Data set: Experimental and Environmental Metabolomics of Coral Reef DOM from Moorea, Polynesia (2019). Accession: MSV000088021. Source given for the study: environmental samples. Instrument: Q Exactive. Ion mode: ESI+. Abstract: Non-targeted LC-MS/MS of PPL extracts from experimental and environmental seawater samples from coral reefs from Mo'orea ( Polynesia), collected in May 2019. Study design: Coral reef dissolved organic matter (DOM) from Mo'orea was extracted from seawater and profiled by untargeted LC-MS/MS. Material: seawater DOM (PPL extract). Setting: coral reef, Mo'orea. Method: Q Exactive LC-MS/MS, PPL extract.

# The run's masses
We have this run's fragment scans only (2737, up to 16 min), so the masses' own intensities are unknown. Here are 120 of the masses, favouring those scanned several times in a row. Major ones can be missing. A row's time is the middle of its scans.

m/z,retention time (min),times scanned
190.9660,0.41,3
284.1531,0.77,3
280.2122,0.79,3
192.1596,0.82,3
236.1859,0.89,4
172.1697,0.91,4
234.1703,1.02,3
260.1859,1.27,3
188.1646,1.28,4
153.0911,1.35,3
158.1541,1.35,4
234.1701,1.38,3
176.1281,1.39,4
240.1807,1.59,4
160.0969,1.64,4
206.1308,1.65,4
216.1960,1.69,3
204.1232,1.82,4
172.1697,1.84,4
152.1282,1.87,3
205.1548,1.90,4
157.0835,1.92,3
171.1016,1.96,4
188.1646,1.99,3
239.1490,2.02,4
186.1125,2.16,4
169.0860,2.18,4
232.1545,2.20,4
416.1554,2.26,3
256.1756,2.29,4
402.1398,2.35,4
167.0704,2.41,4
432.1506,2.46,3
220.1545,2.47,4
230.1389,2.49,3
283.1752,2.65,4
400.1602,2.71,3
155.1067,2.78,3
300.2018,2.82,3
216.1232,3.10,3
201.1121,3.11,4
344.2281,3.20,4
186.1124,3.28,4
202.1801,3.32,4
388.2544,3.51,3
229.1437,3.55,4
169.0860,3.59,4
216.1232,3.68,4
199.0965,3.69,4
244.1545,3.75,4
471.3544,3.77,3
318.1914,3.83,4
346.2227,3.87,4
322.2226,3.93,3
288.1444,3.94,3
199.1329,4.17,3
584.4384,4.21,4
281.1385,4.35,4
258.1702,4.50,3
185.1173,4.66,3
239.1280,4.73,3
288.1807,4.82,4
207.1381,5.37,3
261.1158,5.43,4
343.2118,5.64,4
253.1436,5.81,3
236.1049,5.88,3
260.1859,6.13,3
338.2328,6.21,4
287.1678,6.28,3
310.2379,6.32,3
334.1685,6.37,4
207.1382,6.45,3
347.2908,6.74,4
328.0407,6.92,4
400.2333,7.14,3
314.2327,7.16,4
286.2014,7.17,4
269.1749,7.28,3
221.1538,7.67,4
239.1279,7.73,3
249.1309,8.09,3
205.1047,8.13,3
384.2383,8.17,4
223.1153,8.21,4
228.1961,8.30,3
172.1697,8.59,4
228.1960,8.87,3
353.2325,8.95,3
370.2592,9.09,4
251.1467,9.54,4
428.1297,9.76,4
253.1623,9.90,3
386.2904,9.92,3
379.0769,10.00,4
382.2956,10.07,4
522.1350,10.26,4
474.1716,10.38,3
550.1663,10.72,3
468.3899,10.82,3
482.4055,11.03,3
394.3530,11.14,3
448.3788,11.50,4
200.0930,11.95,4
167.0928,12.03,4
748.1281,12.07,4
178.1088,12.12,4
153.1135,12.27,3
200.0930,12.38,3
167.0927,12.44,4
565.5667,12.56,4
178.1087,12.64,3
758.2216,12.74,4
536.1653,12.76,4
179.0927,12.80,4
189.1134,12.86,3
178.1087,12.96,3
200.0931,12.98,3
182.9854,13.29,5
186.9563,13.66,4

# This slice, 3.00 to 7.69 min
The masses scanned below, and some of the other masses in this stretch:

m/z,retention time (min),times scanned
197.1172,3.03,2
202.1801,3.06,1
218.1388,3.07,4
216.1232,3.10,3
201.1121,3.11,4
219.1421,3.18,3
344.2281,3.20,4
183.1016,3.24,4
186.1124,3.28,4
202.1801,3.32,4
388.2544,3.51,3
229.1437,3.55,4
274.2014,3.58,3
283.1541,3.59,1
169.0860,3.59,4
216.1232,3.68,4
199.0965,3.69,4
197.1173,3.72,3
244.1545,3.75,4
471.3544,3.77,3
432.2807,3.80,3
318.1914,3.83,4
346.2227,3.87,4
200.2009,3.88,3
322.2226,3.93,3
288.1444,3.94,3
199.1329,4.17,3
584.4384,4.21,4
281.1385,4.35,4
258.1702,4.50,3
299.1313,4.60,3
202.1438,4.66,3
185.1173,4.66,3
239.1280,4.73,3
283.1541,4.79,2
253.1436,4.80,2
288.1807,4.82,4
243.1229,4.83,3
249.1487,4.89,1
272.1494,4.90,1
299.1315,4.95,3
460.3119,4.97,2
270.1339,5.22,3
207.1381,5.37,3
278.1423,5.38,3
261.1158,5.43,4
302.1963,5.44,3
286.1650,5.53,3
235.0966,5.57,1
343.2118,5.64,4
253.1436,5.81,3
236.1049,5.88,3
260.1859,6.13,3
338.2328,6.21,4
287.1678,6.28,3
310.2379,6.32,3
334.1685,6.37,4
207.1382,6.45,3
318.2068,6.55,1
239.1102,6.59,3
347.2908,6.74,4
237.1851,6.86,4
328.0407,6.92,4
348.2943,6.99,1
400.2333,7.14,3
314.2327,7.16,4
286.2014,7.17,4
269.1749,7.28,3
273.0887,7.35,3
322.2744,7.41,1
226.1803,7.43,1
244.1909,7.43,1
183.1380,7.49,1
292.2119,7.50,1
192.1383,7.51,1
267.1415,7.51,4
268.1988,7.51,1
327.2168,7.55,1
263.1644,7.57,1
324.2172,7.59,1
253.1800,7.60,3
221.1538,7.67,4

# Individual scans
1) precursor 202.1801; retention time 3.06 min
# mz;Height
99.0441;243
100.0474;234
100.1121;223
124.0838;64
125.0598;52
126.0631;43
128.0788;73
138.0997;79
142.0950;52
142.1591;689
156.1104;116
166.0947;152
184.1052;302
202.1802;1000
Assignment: Ion C11H24NO2+, likely [M+H]+ of C11H23NO2; structure open. (p = 0.91).
Peak assignments:
99.0441 C5H7O2+
100.1121 C6H14N+ (C5H10O2 lost)
142.1591 C9H20N+ (C2H4O2 lost)
202.1802 C11H24NO2+ (precursor)

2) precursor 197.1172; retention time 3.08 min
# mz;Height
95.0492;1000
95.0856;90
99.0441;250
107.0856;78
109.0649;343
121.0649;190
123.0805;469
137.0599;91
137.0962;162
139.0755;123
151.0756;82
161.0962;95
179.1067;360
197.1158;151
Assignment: The ion is C11H17O3+. (p = 0.99).
Peak assignments:
95.0492 C6H7O+ (C5H10O2 lost)
95.0856 C7H11+ (C4H6O3 lost)
99.0441 C5H7O2+ (C6H10O lost)
107.0856 C8H11+ (C3H6O3 lost)
109.0649 C7H9O+ (C4H8O2 lost)
121.0649 C8H9O+ (C3H8O2 lost)
137.0599 C8H9O2+ (C3H8O lost)
137.0962 C9H13O+ (C2H4O2 lost)
139.0755 C8H11O2+ (C3H6O lost)
151.0756 C9H11O2+ (C2H6O lost)
161.0962 C11H13O+ (2 H2O lost)
179.1067 C11H15O2+ (H2O lost)
197.1158 C11H17O3+ (precursor)

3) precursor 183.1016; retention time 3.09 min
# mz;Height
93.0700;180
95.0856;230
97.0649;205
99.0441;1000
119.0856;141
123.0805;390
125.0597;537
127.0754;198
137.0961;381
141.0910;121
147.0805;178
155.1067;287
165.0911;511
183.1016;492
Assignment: The ion is C10H15O3+. (p = 1.00).
Peak assignments:
93.0700 C7H9+ (C3H6O3 lost)
95.0856 C7H11+ (C3H4O3 lost)
97.0649 C6H9O+ (C4H6O2 lost)
99.0441 C5H7O2+ (C5H8O lost)
119.0856 C9H11+ (CH2O2 + H2O lost)
125.0597 C7H9O2+ (C3H6O lost)
127.0754 C7H11O2+ (C3H4O lost)
137.0961 C9H13O+ (CH2O2 lost)
141.0910 C8H13O2+ (C2H2O lost)
147.0805 C10H11O+ (2 H2O lost)
155.1067 C9H15O2+ (CO lost)
165.0911 C10H13O2+ (H2O lost)
183.1016 C10H15O3+ (precursor)

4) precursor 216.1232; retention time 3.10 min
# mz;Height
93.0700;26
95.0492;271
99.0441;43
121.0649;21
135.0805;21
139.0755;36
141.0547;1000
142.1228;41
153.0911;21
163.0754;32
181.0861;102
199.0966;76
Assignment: Ion C10H18NO4+, likely [M+NH4]+ of C10H14O4; structure open. (p = 0.99).
Peak assignments:
95.0492 C6H7O+ (C4H11NO3 lost)
99.0441 C5H7O2+ (C5H11NO2 lost)
141.0547 C7H9O3+ (C3H9NO lost)
181.0861 C10H13O3+ (H2O + NH3 lost)
199.0966 C10H15O4+ (NH3 lost)

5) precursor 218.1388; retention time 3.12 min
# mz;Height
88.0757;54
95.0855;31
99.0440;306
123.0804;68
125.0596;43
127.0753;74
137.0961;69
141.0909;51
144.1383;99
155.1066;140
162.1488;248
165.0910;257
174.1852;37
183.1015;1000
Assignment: The ion is C10H20NO4+. (p = 1.00).
Peak assignments:
99.0440 C5H7O2+ (C5H13NO2 lost)
125.0596 C7H9O2+
127.0753 C7H11O2+ (C3H9NO2 lost)
137.0961 C9H13O+
141.0909 C8H13O2+ (C2H7NO2 lost)
155.1066 C9H15O2+ (CH5NO2 lost)
162.1488 C8H20NO2+ (C2O2 lost)
165.0910 C10H13O2+ (2 H2O + NH3 lost)
183.1015 C10H15O3+ (H2O + NH3 lost)

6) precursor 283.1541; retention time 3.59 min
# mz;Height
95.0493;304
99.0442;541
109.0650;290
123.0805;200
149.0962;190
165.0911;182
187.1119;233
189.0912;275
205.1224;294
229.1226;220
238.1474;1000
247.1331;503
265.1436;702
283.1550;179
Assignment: Ion C15H23O5+, likely [M+H]+ of C15H22O5; structure open. (p = 0.76).
Peak assignments:
95.0493 C6H7O+ (C9H16O4 lost)
99.0442 C5H7O2+ (C10H16O3 lost)
109.0650 C7H9O+ (C8H14O4 lost)
149.0962 C10H13O+ (C5H10O4 lost)
165.0911 C10H13O2+ (C5H10O3 lost)
187.1119 C13H15O+
189.0912 C12H13O2+
205.1224 C13H17O2+ (C2H6O3 lost)
229.1226 C15H17O2+ (3 H2O lost)
247.1331 C15H19O3+ (2 H2O lost)
265.1436 C15H21O4+ (H2O lost)
283.1550 C15H23O5+ (precursor)
Ranked candidates for C15H22O5 [M+H]+:
artemisinin, CC1CCC2C(C)C(=O)OC3OC4(C)CCC1C32OO4: 23%
CCC1C(=O)OC2OC3(C)CCC4CCCC1C42OO3: 7%
CC1COC2OC3(C)CCC4C(C)C(=O)CC1C24OO3: 6%
CC1CCC2CC(=O)OC3(C)OC4(C)CCC1C23OO4: 6%
CC12CC3OC4CCC(=O)OC4CC3OC1CCCO2: 5%
something else: 53%

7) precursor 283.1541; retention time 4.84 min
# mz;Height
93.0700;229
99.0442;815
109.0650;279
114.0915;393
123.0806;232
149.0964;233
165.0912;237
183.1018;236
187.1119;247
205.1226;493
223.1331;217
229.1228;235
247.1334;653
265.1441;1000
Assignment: The ion is C15H23O5+. (p = 1.00).
Peak assignments:
93.0700 C7H9+ (C8H14O5 lost)
99.0442 C5H7O2+ (C10H16O3 lost)
109.0650 C7H9O+ (C8H14O4 lost)
149.0964 C10H13O+ (C5H10O4 lost)
165.0912 C10H13O2+ (C5H10O3 lost)
183.1018 C10H15O3+ (C5H8O2 lost)
187.1119 C13H15O+
205.1226 C13H17O2+ (C2H6O3 lost)
223.1331 C13H19O3+ (C2H4O2 lost)
229.1228 C15H17O2+ (3 H2O lost)
247.1334 C15H19O3+ (2 H2O lost)
265.1441 C15H21O4+ (H2O lost)

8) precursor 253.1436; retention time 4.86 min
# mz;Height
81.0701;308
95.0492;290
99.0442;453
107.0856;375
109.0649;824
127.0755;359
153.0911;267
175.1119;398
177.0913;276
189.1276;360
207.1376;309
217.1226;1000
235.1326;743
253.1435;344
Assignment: Best ion formula, uncertain: C14H21O4+. (p = 0.88).
Peak assignments:
81.0701 C6H9+ (C8H12O4 lost)
95.0492 C6H7O+ (C8H14O3 lost)
99.0442 C5H7O2+ (C9H14O2 lost)
107.0856 C8H11+ (C6H10O4 lost)
109.0649 C7H9O+ (C7H12O3 lost)
127.0755 C7H11O2+ (C7H10O2 lost)
153.0911 C9H13O2+ (C5H8O2 lost)
175.1119 C12H15O+ (C2H6O3 lost)
177.0913 C11H13O2+ (C3H8O2 lost)
189.1276 C13H17O+ (CH2O2 + H2O lost)
207.1376 C13H19O2+ (CH2O2 lost)
217.1226 C14H17O2+ (2 H2O lost)
235.1326 C14H19O3+ (H2O lost)
253.1435 C14H21O4+ (precursor)

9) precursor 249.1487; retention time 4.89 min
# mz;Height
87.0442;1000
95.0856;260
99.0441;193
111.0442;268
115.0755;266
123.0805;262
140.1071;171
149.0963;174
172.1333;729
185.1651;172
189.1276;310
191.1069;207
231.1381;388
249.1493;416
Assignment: Ion C15H21O3+, likely [M+H]+ of C15H20O3; structure open. (p = 0.91).
Peak assignments:
87.0442 C4H7O2+ (C11H14O lost)
95.0856 C7H11+ (C8H10O3 lost)
99.0441 C5H7O2+ (C10H14O lost)
111.0442 C6H7O2+ (C9H14O lost)
115.0755 C6H11O2+ (C9H10O lost)
149.0963 C10H13O+ (C5H8O2 lost)
189.1276 C13H17O+ (C2H4O2 lost)
191.1069 C12H15O2+ (C3H6O lost)
231.1381 C15H19O2+ (H2O lost)
249.1493 C15H21O3+ (precursor)

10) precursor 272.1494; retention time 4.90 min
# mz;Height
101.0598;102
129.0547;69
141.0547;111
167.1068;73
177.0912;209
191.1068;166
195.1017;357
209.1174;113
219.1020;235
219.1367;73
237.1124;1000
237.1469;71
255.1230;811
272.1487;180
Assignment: Ion C13H22NO5+, likely [M+NH4]+ of C13H18O5; structure open. (p = 0.98).
Peak assignments:
101.0598 C5H9O2+ (C8H13NO3 lost)
129.0547 C6H9O3+ (C7H13NO2 lost)
141.0547 C7H9O3+ (C6H13NO2 lost)
167.1068 C10H15O2+ (C3H7NO3 lost)
177.0912 C11H13O2+
191.1068 C12H15O2+
195.1017 C11H15O3+ (C2H7NO2 lost)
209.1174 C12H17O3+ (CH5NO2 lost)
219.1020 C13H15O3+ (2 H2O + NH3 lost)
237.1124 C13H17O4+ (H2O + NH3 lost)
255.1230 C13H19O5+ (NH3 lost)
272.1487 C13H22NO5+ (precursor)

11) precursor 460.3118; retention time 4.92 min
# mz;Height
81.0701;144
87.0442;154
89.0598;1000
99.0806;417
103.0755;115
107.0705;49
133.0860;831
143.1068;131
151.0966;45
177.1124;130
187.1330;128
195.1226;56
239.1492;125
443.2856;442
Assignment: Ion C20H46NO10+, likely [M+NH4]+ of C20H42O10; structure open. (p = 0.99). Class: Organooxygen compounds.
Peak assignments:
81.0701 C6H9+
87.0442 C4H7O2+
89.0598 C4H9O2+
99.0806 C6H11O+
103.0755 C5H11O2+
107.0705 C4H11O3+
143.1068 C8H15O2+
151.0966 C6H15O4+
177.1124 C8H17O4+
187.1330 C10H19O3+
195.1226 C8H19O5+
239.1492 C10H23O6+
443.2856 C20H43O10+ (NH3 lost)

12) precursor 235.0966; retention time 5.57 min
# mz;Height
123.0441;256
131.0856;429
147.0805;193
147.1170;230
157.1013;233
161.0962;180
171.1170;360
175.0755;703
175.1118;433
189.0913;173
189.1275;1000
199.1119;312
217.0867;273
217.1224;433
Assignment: The ion is C13H15O4+. (p = 0.99).
Peak assignments:
123.0441 C7H7O2+ (C6H8O2 lost)
131.0856 C10H11+ (C3H4O4 lost)
147.0805 C10H11O+ (C3H4O3 lost)
147.1170 C11H15+ (C2O4 lost)
157.1013 C12H13+ (CH2O4 lost)
161.0962 C11H13O+ (C2H2O3 lost)
175.0755 C11H11O2+ (C2H4O2 lost)
189.0913 C12H13O2+ (CH2O2 lost)
217.0867 C13H13O3+ (H2O lost)

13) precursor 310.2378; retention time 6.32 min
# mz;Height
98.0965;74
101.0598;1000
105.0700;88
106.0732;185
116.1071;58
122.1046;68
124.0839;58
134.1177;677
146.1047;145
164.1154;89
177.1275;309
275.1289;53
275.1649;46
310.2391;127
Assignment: Ion C18H32NO3+, likely [M+H]+ of C18H31NO3; structure open. (p = 0.73).
Peak assignments:
98.0965 C6H12N+
101.0598 C5H9O2+
105.0700 C8H9+
116.1071 C6H14NO+ (C12H18O2 lost)
134.1177 C6H16NO2+ (C12H16O lost)
177.1275 C12H17O+ (C6H15NO2 lost)
310.2391 C18H32NO3+ (precursor)
Ranked candidates for C18H31NO3 [M+H]+:
CCC(C)(C)c1ccc(O)c(CN(CC(C)O)CC(C)O)c1: 13%
something else: 87%

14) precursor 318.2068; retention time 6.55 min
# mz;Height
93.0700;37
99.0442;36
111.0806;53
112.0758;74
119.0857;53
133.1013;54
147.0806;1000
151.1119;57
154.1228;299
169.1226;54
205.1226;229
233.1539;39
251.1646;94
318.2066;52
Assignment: Best ion formula, uncertain: C19H28NO3+. Another ion of the same compound would help confirm this. (p = 0.83).
Peak assignments:
111.0806 C7H11O+
112.0758 C6H10NO+
119.0857 C9H11+ (C10H17NO3 lost)
147.0806 C10H11O+ (C9H17NO2 lost)
151.1119 C10H15O+ (C9H13NO2 lost)
154.1228 C9H16NO+ (C10H12O2 lost)
169.1226 C10H17O2+ (C9H11NO lost)
205.1226 C13H17O2+ (C6H11NO lost)
251.1646 C15H23O3+ (C4H5N lost)
318.2066 C19H28NO3+ (precursor)

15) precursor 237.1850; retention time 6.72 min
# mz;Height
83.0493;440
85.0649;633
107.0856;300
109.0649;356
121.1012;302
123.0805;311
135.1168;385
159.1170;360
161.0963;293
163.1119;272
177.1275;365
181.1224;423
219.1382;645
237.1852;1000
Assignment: Ion C15H25O2+, likely [M+H]+ of C15H24O2; structure open. (p = 0.97).
Peak assignments:
83.0493 C5H7O+ (C10H18O lost)
85.0649 C5H9O+ (C10H16O lost)
107.0856 C8H11+ (C7H14O2 lost)
109.0649 C7H9O+ (C8H16O lost)
135.1168 C10H15+ (C5H10O2 lost)
159.1170 C12H15+
163.1119 C11H15O+ (C4H10O lost)
177.1275 C12H17O+ (C3H8O lost)
181.1224 C11H17O2+ (C4H8 lost)
237.1852 C15H25O2+ (precursor)

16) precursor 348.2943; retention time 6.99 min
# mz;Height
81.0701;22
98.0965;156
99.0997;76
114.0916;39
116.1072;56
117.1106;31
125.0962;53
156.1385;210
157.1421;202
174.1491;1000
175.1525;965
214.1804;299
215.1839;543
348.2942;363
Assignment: Best ion formula, uncertain: C18H39N2O4+. What was isolated is the M+1 isotope of that ion.

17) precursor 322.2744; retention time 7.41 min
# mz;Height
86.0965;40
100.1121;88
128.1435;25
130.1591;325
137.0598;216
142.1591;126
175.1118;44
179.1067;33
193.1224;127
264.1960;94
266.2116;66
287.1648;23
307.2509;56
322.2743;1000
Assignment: The ion is C20H36NO2+. (p = 1.00).
Peak assignments:
86.0965 C5H12N+
100.1121 C6H14N+
128.1435 C8H18N+ (C12H18O2 lost)
130.1591 C8H20N+ (C12H16O2 lost)
137.0598 C8H9O2+ (C12H27N lost)
142.1591 C9H20N+ (C11H16O2 lost)
175.1118 C12H15O+
179.1067 C11H15O2+ (C9H21N lost)
193.1224 C12H17O2+ (C8H19N lost)
264.1960 C16H26NO2+ (C4H10 lost)
266.2116 C16H28NO2+ (C4H8 lost)
307.2509 C19H33NO2+•
322.2743 C20H36NO2+ (precursor)

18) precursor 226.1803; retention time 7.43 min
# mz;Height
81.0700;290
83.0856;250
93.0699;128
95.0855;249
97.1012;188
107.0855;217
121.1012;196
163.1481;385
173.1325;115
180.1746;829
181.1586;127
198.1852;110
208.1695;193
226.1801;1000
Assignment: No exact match. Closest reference: Brassylic acid, O=C(O)CCCCCCCCCCCC(=O)O ([M+H-H2O]+ 227.1642), shifted by -0.9840 (+HN -O). Ion formula C13H24NO2+. Most simply O replaced by NH (such as acid to amide), position undetermined. The scaffold is a hypothesis.
Peak assignments:
81.0700 C6H9+ (C7H15NO2 lost)
83.0856 C6H11+ (C7H13NO2 lost)
93.0699 C7H9+ (C6H15NO2 lost)
95.0855 C7H11+ (C6H13NO2 lost)
97.1012 C7H13+ (C6H11NO2 lost)
107.0855 C8H11+ (C5H13NO2 lost)
163.1481 C12H19+ (CH5NO2 lost)
173.1325 C13H17+ (2 H2O + NH3 lost)
180.1746 C12H22N+ (CH2O2 lost)
181.1586 C12H21O+ (CH3NO lost)
208.1695 C13H22NO+ (H2O lost)
226.1801 C13H24NO2+ (precursor)

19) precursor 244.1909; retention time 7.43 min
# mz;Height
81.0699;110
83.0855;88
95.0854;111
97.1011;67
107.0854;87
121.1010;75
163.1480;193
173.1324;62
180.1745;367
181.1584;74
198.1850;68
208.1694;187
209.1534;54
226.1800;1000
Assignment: Ion C13H26NO3+, likely [M+H]+ of C13H25NO3; structure open. (p = 0.98).
Peak assignments:
81.0699 C6H9+ (C7H17NO3 lost)
83.0855 C6H11+ (C7H15NO3 lost)
95.0854 C7H11+ (C6H15NO3 lost)
97.1011 C7H13+ (C6H13NO3 lost)
107.0854 C8H11+
163.1480 C12H19+
173.1324 C13H17+
180.1745 C12H22N+ (CH2O2 + H2O lost)
181.1584 C12H21O+ (CH5NO2 lost)
198.1850 C12H24NO+ (CH2O2 lost)
208.1694 C13H22NO+ (2 H2O lost)
209.1534 C13H21O2+ (H2O + NH3 lost)
226.1800 C13H24NO2+ (H2O lost)
Ranked candidates for C13H25NO3 [M+H]+:
13-amino-13-oxotridecanoic acid, NC(=O)CCCCCCCCCCCC(=O)O (in silico): 21%
something else: 79%

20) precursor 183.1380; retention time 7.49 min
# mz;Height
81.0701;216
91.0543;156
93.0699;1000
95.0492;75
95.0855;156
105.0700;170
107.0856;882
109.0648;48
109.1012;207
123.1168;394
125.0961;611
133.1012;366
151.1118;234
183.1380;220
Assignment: The ion is C11H19O2+. (p = 1.00).
Peak assignments:
81.0701 C6H9+ (C5H10O2 lost)
91.0543 C7H7+
93.0699 C7H9+ (C4H10O2 lost)
95.0492 C6H7O+ (C5H12O lost)
95.0855 C7H11+ (C4H8O2 lost)
105.0700 C8H9+
107.0856 C8H11+ (C3H8O2 lost)
109.0648 C7H9O+ (C4H10O lost)
109.1012 C8H13+ (C3H6O2 lost)
123.1168 C9H15+ (C2H4O2 lost)
125.0961 C8H13O+ (C3H6O lost)
151.1118 C10H15O+ (CH4O lost)
183.1380 C11H19O2+ (precursor)

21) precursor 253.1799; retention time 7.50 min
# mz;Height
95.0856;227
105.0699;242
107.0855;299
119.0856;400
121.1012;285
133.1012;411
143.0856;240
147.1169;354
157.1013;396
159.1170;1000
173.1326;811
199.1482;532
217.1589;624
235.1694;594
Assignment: Ion C15H25O3+, likely [M+H]+ of C15H24O3; structure open. (p = 0.84).
Peak assignments:
95.0856 C7H11+ (C8H14O3 lost)
105.0699 C8H9+ (C7H16O3 lost)
107.0855 C8H11+ (C7H14O3 lost)
119.0856 C9H11+ (C6H14O3 lost)
147.1169 C11H15+ (C4H10O3 lost)
157.1013 C12H13+
159.1170 C12H15+
173.1326 C13H17+
199.1482 C15H19+ (3 H2O lost)
217.1589 C15H21O+ (2 H2O lost)
235.1694 C15H23O2+ (H2O lost)

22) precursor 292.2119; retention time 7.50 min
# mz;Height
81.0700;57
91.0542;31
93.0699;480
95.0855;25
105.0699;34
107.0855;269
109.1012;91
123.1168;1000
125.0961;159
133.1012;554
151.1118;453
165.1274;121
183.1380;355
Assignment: The ion is C14H30NO5+. (p = 0.96).
Peak assignments:
81.0700 C6H9+
93.0699 C7H9+
107.0855 C8H11+
109.1012 C8H13+
123.1168 C9H15+
125.0961 C8H13O+
151.1118 C10H15O+
165.1274 C11H17O+
183.1380 C11H19O2+

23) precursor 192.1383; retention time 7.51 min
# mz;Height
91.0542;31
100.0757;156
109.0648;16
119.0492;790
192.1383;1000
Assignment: C12H17NO, seen as [M+H]+; assigned to DEET, CCN(CC)C(=O)c1cccc(C)c1. (p = 0.94). Class: Benzene and substituted derivatives.
Peak assignments:
100.0757 C5H10NO+ (piece *C(=O)N(CC)CC)
119.0492 C8H7O+ (piece *C(=O)c1cccc(C)c1)
192.1383 C12H18NO+ (precursor)
Ranked candidates for C12H17NO [M+H]+:
DEET, CCN(CC)C(=O)c1cccc(C)c1: 94%
something else: 6%

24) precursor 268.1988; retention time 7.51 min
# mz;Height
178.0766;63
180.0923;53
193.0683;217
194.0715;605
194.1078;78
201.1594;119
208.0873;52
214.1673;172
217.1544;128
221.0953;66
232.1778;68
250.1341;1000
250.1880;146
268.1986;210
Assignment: Best ion formula, uncertain: C16H27O3+. What was isolated is the M+1 isotope of that ion.

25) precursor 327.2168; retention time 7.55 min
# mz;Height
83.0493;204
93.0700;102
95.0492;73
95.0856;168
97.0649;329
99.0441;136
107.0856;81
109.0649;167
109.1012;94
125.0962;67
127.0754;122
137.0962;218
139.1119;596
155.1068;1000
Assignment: The ion is C18H31O5+. (p = 0.93).
Peak assignments:
83.0493 C5H7O+
93.0700 C7H9+
95.0492 C6H7O+
95.0856 C7H11+
97.0649 C6H9O+
99.0441 C5H7O2+
107.0856 C8H11+
109.0649 C7H9O+
109.1012 C8H13+
125.0962 C8H13O+
127.0754 C7H11O2+
137.0962 C9H13O+ (C9H18O4 lost)
139.1119 C9H15O+ (C9H16O4 lost)
155.1068 C9H15O2+ (C9H16O3 lost)

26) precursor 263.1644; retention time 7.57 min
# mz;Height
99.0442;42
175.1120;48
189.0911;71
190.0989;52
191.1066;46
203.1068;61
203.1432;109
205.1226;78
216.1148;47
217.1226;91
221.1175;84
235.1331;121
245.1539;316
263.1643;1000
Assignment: The ion is C16H23O3+. (p = 1.00).
Peak assignments:
99.0442 C5H7O2+ (C11H16O lost)
175.1120 C12H15O+ (C4H8O2 lost)
189.0911 C12H13O2+ (C4H10O lost)
190.0989 C12H14O2+•
191.1066 C12H15O2+ (C4H8O lost)
203.1068 C13H15O2+ (C3H8O lost)
203.1432 C14H19O+ (C2H4O2 lost)
205.1226 C13H17O2+ (C3H6O lost)
216.1148 C14H16O2+•
217.1226 C14H17O2+ (C2H6O lost)
221.1175 C13H17O3+ (C3H6 lost)
235.1331 C14H19O3+ (C2H4 lost)
245.1539 C16H21O2+ (H2O lost)
263.1643 C16H23O3+ (precursor)

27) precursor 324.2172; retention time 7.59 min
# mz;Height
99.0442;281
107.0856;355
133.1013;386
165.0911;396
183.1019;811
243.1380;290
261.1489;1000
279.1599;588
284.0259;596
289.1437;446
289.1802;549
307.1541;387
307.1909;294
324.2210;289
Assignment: Ion C18H30NO4+, likely [M+NH4]+ of C18H26O4; structure open. (p = 0.94).
Peak assignments:
99.0442 C5H7O2+
107.0856 C8H11+
165.0911 C10H13O2+ (C8H17NO2 lost)
183.1019 C10H15O3+ (C8H15NO lost)
243.1380 C16H19O2+
261.1489 C16H21O3+
279.1599 C16H23O4+ (C2H7N lost)
289.1802 C18H25O3+ (H2O + NH3 lost)
307.1909 C18H27O4+ (NH3 lost)
324.2210 C18H30NO4+ (precursor)

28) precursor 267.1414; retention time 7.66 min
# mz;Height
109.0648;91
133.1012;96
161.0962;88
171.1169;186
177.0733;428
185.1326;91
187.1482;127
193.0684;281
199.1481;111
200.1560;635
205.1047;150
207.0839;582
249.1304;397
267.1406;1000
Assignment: The ion is C15H23O2S+. (p = 0.97).
Peak assignments:
109.0648 C7H9O+ (C8H14OS lost)
161.0962 C11H13O+ (C4H10OS lost)
171.1169 C13H15+
177.0733 C11H13S+ (C4H10O2 lost)
185.1326 C14H17+
187.1482 C14H19+ (CH4O2S lost)
193.0684 C11H13OS+ (C4H10O lost)
199.1481 C15H19+
200.1560 C15H20+•
205.1047 C13H17S+ (C2H6O2 lost)
207.0839 C12H15OS+ (C3H8O lost)
249.1304 C15H21OS+ (H2O lost)
267.1406 C15H23O2S+ (precursor)

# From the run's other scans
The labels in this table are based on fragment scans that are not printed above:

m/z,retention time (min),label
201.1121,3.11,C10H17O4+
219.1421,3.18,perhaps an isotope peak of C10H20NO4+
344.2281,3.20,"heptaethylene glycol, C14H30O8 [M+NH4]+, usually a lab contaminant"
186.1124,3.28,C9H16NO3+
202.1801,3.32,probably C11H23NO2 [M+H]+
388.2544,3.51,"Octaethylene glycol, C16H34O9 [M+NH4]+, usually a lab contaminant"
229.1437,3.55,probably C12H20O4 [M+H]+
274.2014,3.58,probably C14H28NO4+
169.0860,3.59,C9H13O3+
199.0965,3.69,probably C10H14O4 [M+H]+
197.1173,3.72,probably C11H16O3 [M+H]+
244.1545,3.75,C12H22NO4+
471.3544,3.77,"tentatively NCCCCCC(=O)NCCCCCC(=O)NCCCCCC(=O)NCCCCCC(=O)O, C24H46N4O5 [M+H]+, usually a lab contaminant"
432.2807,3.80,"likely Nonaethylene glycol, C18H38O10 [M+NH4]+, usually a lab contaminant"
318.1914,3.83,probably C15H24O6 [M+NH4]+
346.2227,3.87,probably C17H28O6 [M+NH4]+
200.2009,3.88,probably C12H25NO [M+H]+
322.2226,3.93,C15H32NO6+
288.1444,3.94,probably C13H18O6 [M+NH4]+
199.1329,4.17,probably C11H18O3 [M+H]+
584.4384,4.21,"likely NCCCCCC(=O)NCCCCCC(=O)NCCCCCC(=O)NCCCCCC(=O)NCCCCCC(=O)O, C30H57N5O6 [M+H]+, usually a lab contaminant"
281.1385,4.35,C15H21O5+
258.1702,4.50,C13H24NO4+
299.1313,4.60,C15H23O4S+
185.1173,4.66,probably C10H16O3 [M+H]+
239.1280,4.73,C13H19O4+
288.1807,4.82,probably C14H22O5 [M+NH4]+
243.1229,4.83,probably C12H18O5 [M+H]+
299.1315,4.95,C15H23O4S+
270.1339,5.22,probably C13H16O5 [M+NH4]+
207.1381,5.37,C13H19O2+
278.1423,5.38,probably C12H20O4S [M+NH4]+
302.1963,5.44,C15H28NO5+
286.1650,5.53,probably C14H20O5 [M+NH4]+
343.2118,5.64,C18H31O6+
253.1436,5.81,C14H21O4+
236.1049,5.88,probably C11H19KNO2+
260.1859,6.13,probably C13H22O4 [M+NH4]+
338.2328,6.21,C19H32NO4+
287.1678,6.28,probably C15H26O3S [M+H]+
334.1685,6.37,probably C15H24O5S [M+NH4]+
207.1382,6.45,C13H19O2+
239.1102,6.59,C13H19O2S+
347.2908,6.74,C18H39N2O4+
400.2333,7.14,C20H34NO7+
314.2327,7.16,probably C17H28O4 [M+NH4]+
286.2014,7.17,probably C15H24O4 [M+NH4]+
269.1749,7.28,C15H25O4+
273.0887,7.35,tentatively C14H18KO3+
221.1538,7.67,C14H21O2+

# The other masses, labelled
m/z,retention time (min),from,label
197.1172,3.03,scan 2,C11H17O3+
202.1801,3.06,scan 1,probably C11H23NO2 [M+H]+
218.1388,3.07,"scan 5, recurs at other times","C10H20NO4+ (perhaps background, or a peak's tail)"
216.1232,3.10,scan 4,probably C10H14O4 [M+NH4]+
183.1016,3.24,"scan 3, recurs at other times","C10H15O3+ (perhaps background, or a peak's tail)"
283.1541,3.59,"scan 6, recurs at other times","probably C15H22O5 [M+H]+ (perhaps background, or a peak's tail)"
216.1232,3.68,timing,probably [M+NH4]+ of the molecule that gives 199.0965 (C10H14O4)
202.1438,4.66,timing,probably [M+NH4]+ of the molecule that gives 185.1173 (C10H16O3)
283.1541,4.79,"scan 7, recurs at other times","C15H23O5+ (perhaps background, or a peak's tail)"
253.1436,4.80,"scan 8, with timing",probably [M+H-H2O]+ of the molecule that gives 288.1807 (C14H22O5)
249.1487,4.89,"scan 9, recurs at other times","probably C15H20O3 [M+H]+ (perhaps background, or a peak's tail)"
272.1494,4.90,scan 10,probably C13H18O5 [M+NH4]+
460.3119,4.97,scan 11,"probably C20H42O10 [M+NH4]+, in a PEG-type series, so probably a contaminant"
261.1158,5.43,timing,probably [M+H]+ of the molecule that gives 278.1423 (C12H20O4S)
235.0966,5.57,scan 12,C13H15O4+
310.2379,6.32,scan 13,probably C18H31NO3 [M+H]+
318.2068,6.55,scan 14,tentatively C19H28NO3+
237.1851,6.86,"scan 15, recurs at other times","probably C15H24O2 [M+H]+ (perhaps background, or a peak's tail)"
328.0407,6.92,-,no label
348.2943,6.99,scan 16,perhaps an isotope peak of C18H39N2O4+
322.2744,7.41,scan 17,C20H36NO2+
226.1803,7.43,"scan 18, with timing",probably [M+H-H2O]+ of the molecule that gives 244.1909 (C13H25NO3)
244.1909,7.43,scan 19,probably C13H25NO3 [M+H]+
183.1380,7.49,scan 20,C11H19O2+
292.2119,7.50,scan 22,C14H30NO5+
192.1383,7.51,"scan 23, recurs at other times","DEET, C12H17NO [M+H]+ (perhaps background, or a peak's tail)"
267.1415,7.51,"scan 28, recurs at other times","C15H23O2S+ (perhaps background, or a peak's tail)"
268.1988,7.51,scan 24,perhaps an isotope peak of C16H27O3+
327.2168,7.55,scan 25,C18H31O5+
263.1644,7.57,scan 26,C16H23O3+
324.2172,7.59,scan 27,probably C18H26O4 [M+NH4]+
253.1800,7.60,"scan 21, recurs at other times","probably C15H24O3 [M+H]+ (perhaps background, or a peak's tail)"

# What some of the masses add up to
- At 3.69 min, 2 masses probably come from one molecule, C10H14O4: 199.0965 [M+H]+ and 216.1232 [M+NH4]+.
- At 4.66 min, 2 masses probably come from one molecule, C10H16O3: 185.1173 [M+H]+ and 202.1438 [M+NH4]+.
- At 4.82 min, 2 masses probably come from one molecule, C14H22O5: 288.1807 [M+NH4]+ and 253.1436 [M+H-H2O]+.
- At 5.38 min, 2 masses probably come from one molecule, C12H20O4S: 278.1423 [M+NH4]+ and 261.1158 [M+H]+.
- At 7.43 min, 2 masses probably come from one molecule, C13H25NO3: 244.1909 [M+H]+ and 226.1803 [M+H-H2O]+.